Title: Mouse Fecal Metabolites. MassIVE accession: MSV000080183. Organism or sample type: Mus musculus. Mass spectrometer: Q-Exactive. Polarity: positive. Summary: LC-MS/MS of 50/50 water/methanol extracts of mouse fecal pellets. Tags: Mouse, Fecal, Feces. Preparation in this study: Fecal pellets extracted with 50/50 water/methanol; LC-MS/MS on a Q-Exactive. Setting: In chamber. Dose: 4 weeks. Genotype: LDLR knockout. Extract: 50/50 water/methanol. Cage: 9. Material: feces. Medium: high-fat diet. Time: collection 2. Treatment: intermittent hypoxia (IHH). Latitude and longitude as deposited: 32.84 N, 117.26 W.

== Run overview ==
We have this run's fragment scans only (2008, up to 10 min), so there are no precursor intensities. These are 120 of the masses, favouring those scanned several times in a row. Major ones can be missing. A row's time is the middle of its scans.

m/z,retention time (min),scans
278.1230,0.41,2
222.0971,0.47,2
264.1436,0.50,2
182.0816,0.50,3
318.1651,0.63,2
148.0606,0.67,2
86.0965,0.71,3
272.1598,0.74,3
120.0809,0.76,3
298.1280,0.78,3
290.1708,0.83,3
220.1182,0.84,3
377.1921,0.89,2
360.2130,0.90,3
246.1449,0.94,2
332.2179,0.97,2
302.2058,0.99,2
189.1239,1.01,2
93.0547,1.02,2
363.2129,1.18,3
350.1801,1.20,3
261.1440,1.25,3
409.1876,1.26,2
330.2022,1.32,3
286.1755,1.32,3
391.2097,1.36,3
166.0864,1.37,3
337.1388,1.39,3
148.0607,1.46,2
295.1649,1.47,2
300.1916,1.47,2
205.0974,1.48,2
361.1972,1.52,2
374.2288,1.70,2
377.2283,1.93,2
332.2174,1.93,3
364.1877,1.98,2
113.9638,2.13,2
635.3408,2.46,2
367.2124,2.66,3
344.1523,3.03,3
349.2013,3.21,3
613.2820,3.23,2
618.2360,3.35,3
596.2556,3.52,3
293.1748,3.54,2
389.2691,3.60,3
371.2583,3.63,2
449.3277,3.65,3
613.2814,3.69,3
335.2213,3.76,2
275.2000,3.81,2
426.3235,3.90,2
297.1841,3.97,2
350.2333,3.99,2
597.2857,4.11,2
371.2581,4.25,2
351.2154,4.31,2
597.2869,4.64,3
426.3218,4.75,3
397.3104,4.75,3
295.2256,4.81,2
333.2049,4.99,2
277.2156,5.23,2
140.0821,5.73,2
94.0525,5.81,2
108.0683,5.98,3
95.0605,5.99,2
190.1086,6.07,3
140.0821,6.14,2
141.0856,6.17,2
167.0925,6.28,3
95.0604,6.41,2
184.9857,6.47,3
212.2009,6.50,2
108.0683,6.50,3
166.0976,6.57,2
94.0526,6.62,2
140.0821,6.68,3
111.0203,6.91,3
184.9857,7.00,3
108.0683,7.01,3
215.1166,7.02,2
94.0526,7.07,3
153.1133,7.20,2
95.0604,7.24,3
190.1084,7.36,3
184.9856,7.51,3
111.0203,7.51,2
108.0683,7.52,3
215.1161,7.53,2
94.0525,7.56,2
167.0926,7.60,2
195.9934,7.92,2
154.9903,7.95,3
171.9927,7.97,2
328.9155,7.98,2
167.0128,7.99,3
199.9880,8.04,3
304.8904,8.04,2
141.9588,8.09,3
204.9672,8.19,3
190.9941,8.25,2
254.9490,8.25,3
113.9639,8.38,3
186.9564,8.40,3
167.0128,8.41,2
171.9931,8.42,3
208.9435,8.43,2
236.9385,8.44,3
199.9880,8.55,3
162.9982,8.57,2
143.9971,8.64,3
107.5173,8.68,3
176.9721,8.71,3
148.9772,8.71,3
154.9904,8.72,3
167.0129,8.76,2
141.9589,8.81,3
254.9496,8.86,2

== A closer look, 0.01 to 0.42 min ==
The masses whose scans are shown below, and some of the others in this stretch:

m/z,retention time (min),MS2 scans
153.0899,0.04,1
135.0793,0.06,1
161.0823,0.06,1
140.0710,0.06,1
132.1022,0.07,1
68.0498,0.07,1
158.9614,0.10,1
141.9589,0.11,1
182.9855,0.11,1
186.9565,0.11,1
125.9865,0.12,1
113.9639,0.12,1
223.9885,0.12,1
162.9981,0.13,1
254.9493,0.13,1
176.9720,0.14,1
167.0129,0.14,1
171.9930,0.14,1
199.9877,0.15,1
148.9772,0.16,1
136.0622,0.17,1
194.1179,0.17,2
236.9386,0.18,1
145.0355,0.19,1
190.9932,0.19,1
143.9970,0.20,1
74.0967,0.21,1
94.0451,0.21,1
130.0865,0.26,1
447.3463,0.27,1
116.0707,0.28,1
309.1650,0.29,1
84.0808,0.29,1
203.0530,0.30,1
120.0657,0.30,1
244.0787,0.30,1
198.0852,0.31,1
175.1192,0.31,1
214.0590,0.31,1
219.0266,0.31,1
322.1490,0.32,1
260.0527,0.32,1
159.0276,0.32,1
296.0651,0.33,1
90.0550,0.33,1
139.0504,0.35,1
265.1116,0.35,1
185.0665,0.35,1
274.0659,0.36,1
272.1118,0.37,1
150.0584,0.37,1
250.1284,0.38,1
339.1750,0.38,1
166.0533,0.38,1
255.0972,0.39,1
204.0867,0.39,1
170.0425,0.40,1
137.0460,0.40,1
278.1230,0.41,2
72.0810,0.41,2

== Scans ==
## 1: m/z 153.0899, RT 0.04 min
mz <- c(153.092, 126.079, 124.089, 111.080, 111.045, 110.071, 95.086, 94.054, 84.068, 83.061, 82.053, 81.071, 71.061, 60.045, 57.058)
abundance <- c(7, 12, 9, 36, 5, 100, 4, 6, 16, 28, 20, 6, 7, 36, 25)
Neutral losses: C2H2O to 111.080. Ion formula probably C9H13O2+. A better scan would help confirm this. Much of the strong signal is not assigned to this ion.

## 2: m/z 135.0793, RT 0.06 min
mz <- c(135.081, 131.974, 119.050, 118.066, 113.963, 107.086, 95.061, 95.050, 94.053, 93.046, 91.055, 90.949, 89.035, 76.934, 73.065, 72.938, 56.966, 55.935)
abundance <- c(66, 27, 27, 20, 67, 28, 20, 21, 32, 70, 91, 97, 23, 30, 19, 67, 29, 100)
Ion formula probably C9H11O+. A better scan would help confirm this.

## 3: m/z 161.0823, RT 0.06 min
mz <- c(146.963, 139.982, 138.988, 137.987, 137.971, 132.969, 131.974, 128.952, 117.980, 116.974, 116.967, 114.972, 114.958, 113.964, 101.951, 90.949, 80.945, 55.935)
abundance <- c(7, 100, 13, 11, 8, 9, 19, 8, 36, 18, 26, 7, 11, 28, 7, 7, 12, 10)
Reads as inorganic or metal-containing ion. Confidence 0.80.

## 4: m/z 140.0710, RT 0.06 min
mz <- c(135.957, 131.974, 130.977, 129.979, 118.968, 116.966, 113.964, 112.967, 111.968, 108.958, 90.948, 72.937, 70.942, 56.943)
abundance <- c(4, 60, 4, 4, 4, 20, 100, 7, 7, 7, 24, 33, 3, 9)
Reads as inorganic or metal-containing ion. Confidence 0.80.

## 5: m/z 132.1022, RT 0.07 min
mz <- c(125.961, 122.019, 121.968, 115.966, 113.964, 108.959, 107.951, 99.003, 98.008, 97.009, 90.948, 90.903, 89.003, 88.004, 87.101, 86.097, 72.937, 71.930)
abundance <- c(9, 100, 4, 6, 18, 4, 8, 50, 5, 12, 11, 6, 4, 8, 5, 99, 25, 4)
Neutral losses: CH2O2 to 86.097. Ion C6H14NO2+, likely [M+H]+ of C6H13NO2; structure open. Much of the strong signal is not assigned to this ion.

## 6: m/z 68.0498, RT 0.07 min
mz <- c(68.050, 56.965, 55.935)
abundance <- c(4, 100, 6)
Ion formula probably C4H6N+. Possibly formed in the source. Much of the strong signal is not assigned to this ion.

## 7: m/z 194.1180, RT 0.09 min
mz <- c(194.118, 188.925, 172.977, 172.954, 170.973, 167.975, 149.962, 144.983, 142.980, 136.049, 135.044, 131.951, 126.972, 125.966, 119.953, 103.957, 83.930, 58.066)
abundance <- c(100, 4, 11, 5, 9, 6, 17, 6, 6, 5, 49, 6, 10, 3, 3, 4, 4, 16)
Neutral losses: C3H9N to 135.044. Composition C11H16NO2+; not identified further. A better scan would help confirm this.

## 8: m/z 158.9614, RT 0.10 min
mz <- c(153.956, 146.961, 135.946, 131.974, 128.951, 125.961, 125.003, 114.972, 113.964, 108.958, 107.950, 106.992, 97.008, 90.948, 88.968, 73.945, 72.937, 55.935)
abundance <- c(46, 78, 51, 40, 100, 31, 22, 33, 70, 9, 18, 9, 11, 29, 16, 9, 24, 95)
Reads as salt cluster ion. Confidence 0.80.

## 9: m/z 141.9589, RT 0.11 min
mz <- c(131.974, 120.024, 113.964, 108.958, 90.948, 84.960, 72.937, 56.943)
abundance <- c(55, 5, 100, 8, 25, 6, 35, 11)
Reads as inorganic or metal-containing ion. Confidence 0.80.

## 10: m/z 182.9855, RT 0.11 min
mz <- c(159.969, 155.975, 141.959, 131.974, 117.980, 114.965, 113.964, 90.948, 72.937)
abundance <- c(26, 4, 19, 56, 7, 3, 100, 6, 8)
Reads as inorganic or metal-containing ion. Confidence 0.80.

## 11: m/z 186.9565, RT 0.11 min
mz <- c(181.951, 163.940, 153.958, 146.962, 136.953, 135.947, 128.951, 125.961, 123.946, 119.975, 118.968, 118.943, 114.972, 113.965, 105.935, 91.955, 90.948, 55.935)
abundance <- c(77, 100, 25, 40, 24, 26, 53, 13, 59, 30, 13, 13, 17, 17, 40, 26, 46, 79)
Reads as inorganic or metal-containing ion. Confidence 0.80.

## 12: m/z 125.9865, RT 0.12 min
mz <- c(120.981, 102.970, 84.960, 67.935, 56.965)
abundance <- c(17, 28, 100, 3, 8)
Reads as calcium adduct ion (CaC3H4NO2+). Confidence 0.65.

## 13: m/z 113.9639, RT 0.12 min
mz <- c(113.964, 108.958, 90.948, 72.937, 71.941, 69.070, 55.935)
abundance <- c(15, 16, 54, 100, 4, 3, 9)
Reads as iron adduct ion (FeC2H4NO+). Confidence 0.97.

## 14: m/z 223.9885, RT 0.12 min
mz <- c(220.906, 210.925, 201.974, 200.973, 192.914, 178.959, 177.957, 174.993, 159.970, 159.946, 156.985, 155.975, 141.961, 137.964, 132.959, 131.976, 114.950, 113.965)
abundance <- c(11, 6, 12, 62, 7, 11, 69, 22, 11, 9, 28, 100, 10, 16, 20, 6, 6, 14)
Reads as inorganic or metal-containing ion. Confidence 0.80.

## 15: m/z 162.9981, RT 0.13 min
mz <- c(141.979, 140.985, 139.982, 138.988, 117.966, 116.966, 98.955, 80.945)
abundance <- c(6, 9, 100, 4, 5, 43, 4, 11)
Reads as inorganic or metal-containing ion. Confidence 0.80.

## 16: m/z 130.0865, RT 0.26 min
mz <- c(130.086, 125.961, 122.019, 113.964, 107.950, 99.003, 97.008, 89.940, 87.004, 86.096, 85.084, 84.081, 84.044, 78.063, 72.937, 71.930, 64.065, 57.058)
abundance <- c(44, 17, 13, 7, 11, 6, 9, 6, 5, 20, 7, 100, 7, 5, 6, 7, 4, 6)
Composition C6H12NO2+; not identified further. Confidence 1.00.

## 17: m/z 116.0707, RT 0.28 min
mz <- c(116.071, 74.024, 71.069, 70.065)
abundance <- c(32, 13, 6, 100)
Fragments: 74.024 C2H4NO2+, 70.065 C4H8N+. Composition C5H10NO2+; not identified further. Possibly formed in the source. Confidence 1.00.

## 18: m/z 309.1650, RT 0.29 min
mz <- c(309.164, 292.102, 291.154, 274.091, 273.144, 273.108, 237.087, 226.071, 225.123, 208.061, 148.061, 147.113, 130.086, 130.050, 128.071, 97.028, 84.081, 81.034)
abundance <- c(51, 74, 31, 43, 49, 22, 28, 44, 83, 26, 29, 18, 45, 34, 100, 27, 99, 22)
Assigned product ions: 273.144 C12H21N2O5+, 225.123 C11H17N2O3+, 130.086 C6H12NO2+, 130.050 C5H8NO3+, 128.071 C6H10NO2+, 84.081 C5H10N+. Ion C12H25N2O7+, likely [M+H]+ of C12H24N2O7; structure open. Confidence 0.98.
Chance of each structure for C12H24N2O7 [M+H]+:
  fructosyl-lysine, NC(CCCCNCC(=O)C(O)C(O)C(O)CO)C(=O)O (37%)
  NC(CCCCNCC1(O)OCC(O)C(O)C1O)C(=O)O (8%)
  NCCCCC(NCC(=O)C(O)C(O)C(O)CO)C(=O)O (5%)
  e-Fructoselysine, NC(CCCCNCC1(O)OC(CO)C(O)C1O)C(=O)O (5%)
  NCCCCC(NCC1(O)OC(CO)C(O)C1O)C(=O)O (4%)
  other (41%)

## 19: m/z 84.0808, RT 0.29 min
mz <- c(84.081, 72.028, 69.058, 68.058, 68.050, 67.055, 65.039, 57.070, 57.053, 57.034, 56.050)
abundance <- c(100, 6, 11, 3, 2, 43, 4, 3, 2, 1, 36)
Assigned ions: 68.050 C4H6N+, 67.055 C5H7+, 57.070 C4H9+, 56.050 C3H6N+. Composition C5H10N+; not identified further. Confidence 0.92.

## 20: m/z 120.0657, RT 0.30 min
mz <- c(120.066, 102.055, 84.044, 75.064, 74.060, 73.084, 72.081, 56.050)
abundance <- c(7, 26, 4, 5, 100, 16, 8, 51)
Assigned ions: 102.055 C4H8NO2+, 74.060 C3H8NO+, 56.050 C3H6N+. Ion C4H10NO3+, likely [M+H]+ of C4H9NO3; structure open. Confidence 0.99.
Chance of each structure for C4H9NO3 [M+H]+:
  threonine, CC(O)C(N)C(=O)O (16%)
  other (84%)

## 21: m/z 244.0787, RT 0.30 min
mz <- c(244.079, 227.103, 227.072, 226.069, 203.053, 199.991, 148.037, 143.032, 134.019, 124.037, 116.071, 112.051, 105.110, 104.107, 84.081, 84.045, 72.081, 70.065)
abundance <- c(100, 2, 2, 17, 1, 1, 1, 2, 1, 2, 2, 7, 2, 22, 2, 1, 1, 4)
Fragment formulas: 226.069 C8H13NNaO5+, 143.032 C4H8NaO4+, 104.107 C5H14NO+, 70.065 C4H8N+. Ion C8H15NNaO6+, likely [M+Na]+ of C8H15NO6; structure open. Confidence 0.97.
Chance of each structure for C8H15NO6 [M+Na]+:
  N-Acetyl-D-Mannosamine, CC(=O)NC(C=O)C(O)C(O)C(O)CO (26%)
  N-acetylglucosamine, CC(=O)NC1C(O)OC(CO)C(O)C1O (22%)
  other (52%)

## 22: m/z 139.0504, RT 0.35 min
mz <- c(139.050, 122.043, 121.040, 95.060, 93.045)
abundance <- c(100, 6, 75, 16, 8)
Assigned ions: 121.040 C6H5N2O+, 95.060 C5H7N2+, 93.045 C5H5N2+. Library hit: Urocanic acid; C6H6N2O2; [M+H]+; O=C(O)C=Cc1c[nH]cn1.

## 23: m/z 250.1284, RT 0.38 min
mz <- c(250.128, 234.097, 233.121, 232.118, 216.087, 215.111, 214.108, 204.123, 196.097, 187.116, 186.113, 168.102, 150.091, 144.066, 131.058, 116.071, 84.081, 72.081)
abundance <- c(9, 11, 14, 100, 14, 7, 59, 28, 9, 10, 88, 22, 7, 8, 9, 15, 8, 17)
Peaks explained: 232.118 C10H18NO5+, 186.113 C9H16NO3+. Ion C10H20NO6+, likely [M+H]+ of C10H19NO6; structure open. Confidence 0.98.
Chance of each structure for C10H19NO6 [M+H]+:
  CC(C)C(NCC1(O)OCC(O)C1O)C(=O)O (in silico) (14%)
  CC(C)C(NCC(=O)C(O)C(O)CO)C(=O)O (13%)
  O=C(O)CCCCNCC1(O)OCC(O)C1O (4%)
  other (69%)

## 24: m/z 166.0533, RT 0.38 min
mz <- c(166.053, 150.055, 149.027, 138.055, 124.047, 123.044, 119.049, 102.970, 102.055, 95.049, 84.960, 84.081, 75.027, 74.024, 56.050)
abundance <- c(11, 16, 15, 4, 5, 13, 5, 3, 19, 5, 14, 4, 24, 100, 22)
Assigned product ions: 149.027 C5H9O3S+, 102.055 C4H8NO2+, 74.024 C2H4NO2+, 56.050 C3H6N+. Formula C5H11NO3S, ion [M+H]+. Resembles Methionine sulfoxide (CS(=O)CCC(N)C(=O)O) but not peak for peak; possibly an isomer.

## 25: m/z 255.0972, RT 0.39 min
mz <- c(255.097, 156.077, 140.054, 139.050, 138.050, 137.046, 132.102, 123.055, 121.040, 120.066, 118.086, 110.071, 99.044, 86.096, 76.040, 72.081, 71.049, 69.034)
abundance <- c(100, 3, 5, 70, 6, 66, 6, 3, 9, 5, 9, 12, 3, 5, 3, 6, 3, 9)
Assigned product ions: 139.050 C6H7N2O2+, 121.040 C6H5N2O+, 118.086 C5H12NO2+, 69.034 C4H5O+. Composition C11H15N2O5+; not identified further. Confidence 0.97.

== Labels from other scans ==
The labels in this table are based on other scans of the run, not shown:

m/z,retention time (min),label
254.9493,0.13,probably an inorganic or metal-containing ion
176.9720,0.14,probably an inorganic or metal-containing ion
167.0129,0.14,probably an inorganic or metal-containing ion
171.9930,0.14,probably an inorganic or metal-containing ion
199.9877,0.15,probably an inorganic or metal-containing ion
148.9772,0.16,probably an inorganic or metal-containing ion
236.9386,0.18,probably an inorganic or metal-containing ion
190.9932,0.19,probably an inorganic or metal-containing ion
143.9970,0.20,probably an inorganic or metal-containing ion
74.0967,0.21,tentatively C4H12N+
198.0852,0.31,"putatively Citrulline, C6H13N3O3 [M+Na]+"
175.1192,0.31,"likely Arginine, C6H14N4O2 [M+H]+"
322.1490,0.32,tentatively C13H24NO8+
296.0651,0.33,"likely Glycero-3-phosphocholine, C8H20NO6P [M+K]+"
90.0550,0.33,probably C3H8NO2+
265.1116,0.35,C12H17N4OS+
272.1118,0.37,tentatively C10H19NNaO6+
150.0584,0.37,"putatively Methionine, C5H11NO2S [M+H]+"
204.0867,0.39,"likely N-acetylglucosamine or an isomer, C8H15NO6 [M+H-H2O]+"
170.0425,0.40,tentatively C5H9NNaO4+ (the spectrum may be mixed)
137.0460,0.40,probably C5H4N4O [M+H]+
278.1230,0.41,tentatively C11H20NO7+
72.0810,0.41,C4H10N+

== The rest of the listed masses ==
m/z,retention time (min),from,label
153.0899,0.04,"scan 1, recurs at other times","tentatively C9H13O2+ (the spectrum may be mixed) (perhaps background, or a peak's tail)"
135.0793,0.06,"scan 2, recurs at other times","tentatively C9H11O+ (perhaps background, or a peak's tail)"
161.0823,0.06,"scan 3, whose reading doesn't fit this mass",unknown
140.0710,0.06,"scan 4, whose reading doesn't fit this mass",unknown
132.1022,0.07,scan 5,probably C6H13NO2 [M+H]+ (the spectrum may be mixed)
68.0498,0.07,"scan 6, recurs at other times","tentatively C4H6N+ (the spectrum may be mixed) (perhaps background, or a peak's tail)"
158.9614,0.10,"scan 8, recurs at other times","probably a salt cluster ion (perhaps background, or a peak's tail)"
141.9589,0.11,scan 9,probably an inorganic or metal-containing ion
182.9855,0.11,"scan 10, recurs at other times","probably an inorganic or metal-containing ion (perhaps background, or a peak's tail)"
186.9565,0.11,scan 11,probably an inorganic or metal-containing ion
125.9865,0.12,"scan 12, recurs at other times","probably a calcium adduct ion (perhaps background, or a peak's tail)"
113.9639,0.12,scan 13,probably an iron adduct ion
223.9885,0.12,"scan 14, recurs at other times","probably an inorganic or metal-containing ion (perhaps background, or a peak's tail)"
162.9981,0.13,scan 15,probably an inorganic or metal-containing ion
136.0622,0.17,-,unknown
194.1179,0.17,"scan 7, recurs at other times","probably C11H16NO2+ (perhaps background, or a peak's tail)"
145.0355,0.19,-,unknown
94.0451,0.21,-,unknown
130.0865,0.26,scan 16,C6H12NO2+
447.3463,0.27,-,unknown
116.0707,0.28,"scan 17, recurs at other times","C5H10NO2+ (perhaps background, or a peak's tail)"
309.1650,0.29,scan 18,probably C12H24N2O7 [M+H]+
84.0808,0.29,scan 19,C5H10N+
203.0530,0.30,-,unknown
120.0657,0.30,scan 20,probably C4H9NO3 [M+H]+
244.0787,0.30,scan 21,probably C8H15NO6 [M+Na]+
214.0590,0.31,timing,probably [M+K]+ of the molecule that gives 198.0852 (putatively Citrulline)
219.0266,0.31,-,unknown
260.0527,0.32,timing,probably [M+K]+ of the molecule that gives 244.0787 (C8H15NO6)
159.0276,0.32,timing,probably [M+Na]+ of the molecule that gives 137.0460 (C5H4N4O)
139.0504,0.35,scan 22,"putatively Urocanic acid, C6H6N2O2 [M+H]+"
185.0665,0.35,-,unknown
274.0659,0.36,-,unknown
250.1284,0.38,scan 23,probably C10H19NO6 [M+H]+
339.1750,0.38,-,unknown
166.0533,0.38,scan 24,"tentatively Methionine sulfoxide or an isomer, C5H11NO3S [M+H]+"
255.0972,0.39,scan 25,C11H15N2O5+

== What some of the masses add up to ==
- At 0.30 min, 2 masses probably come from one molecule, C8H15NO6: 244.0787 [M+Na]+ and 260.0527 [M+K]+.
- At 0.31 min, 2 masses probably come from one molecule, putatively Citrulline (C6H13N3O3): 198.0852 [M+Na]+ and 214.0590 [M+K]+.
- At 0.40 min, 2 masses probably come from one molecule, C5H4N4O: 137.0460 [M+H]+ and 159.0276 [M+Na]+.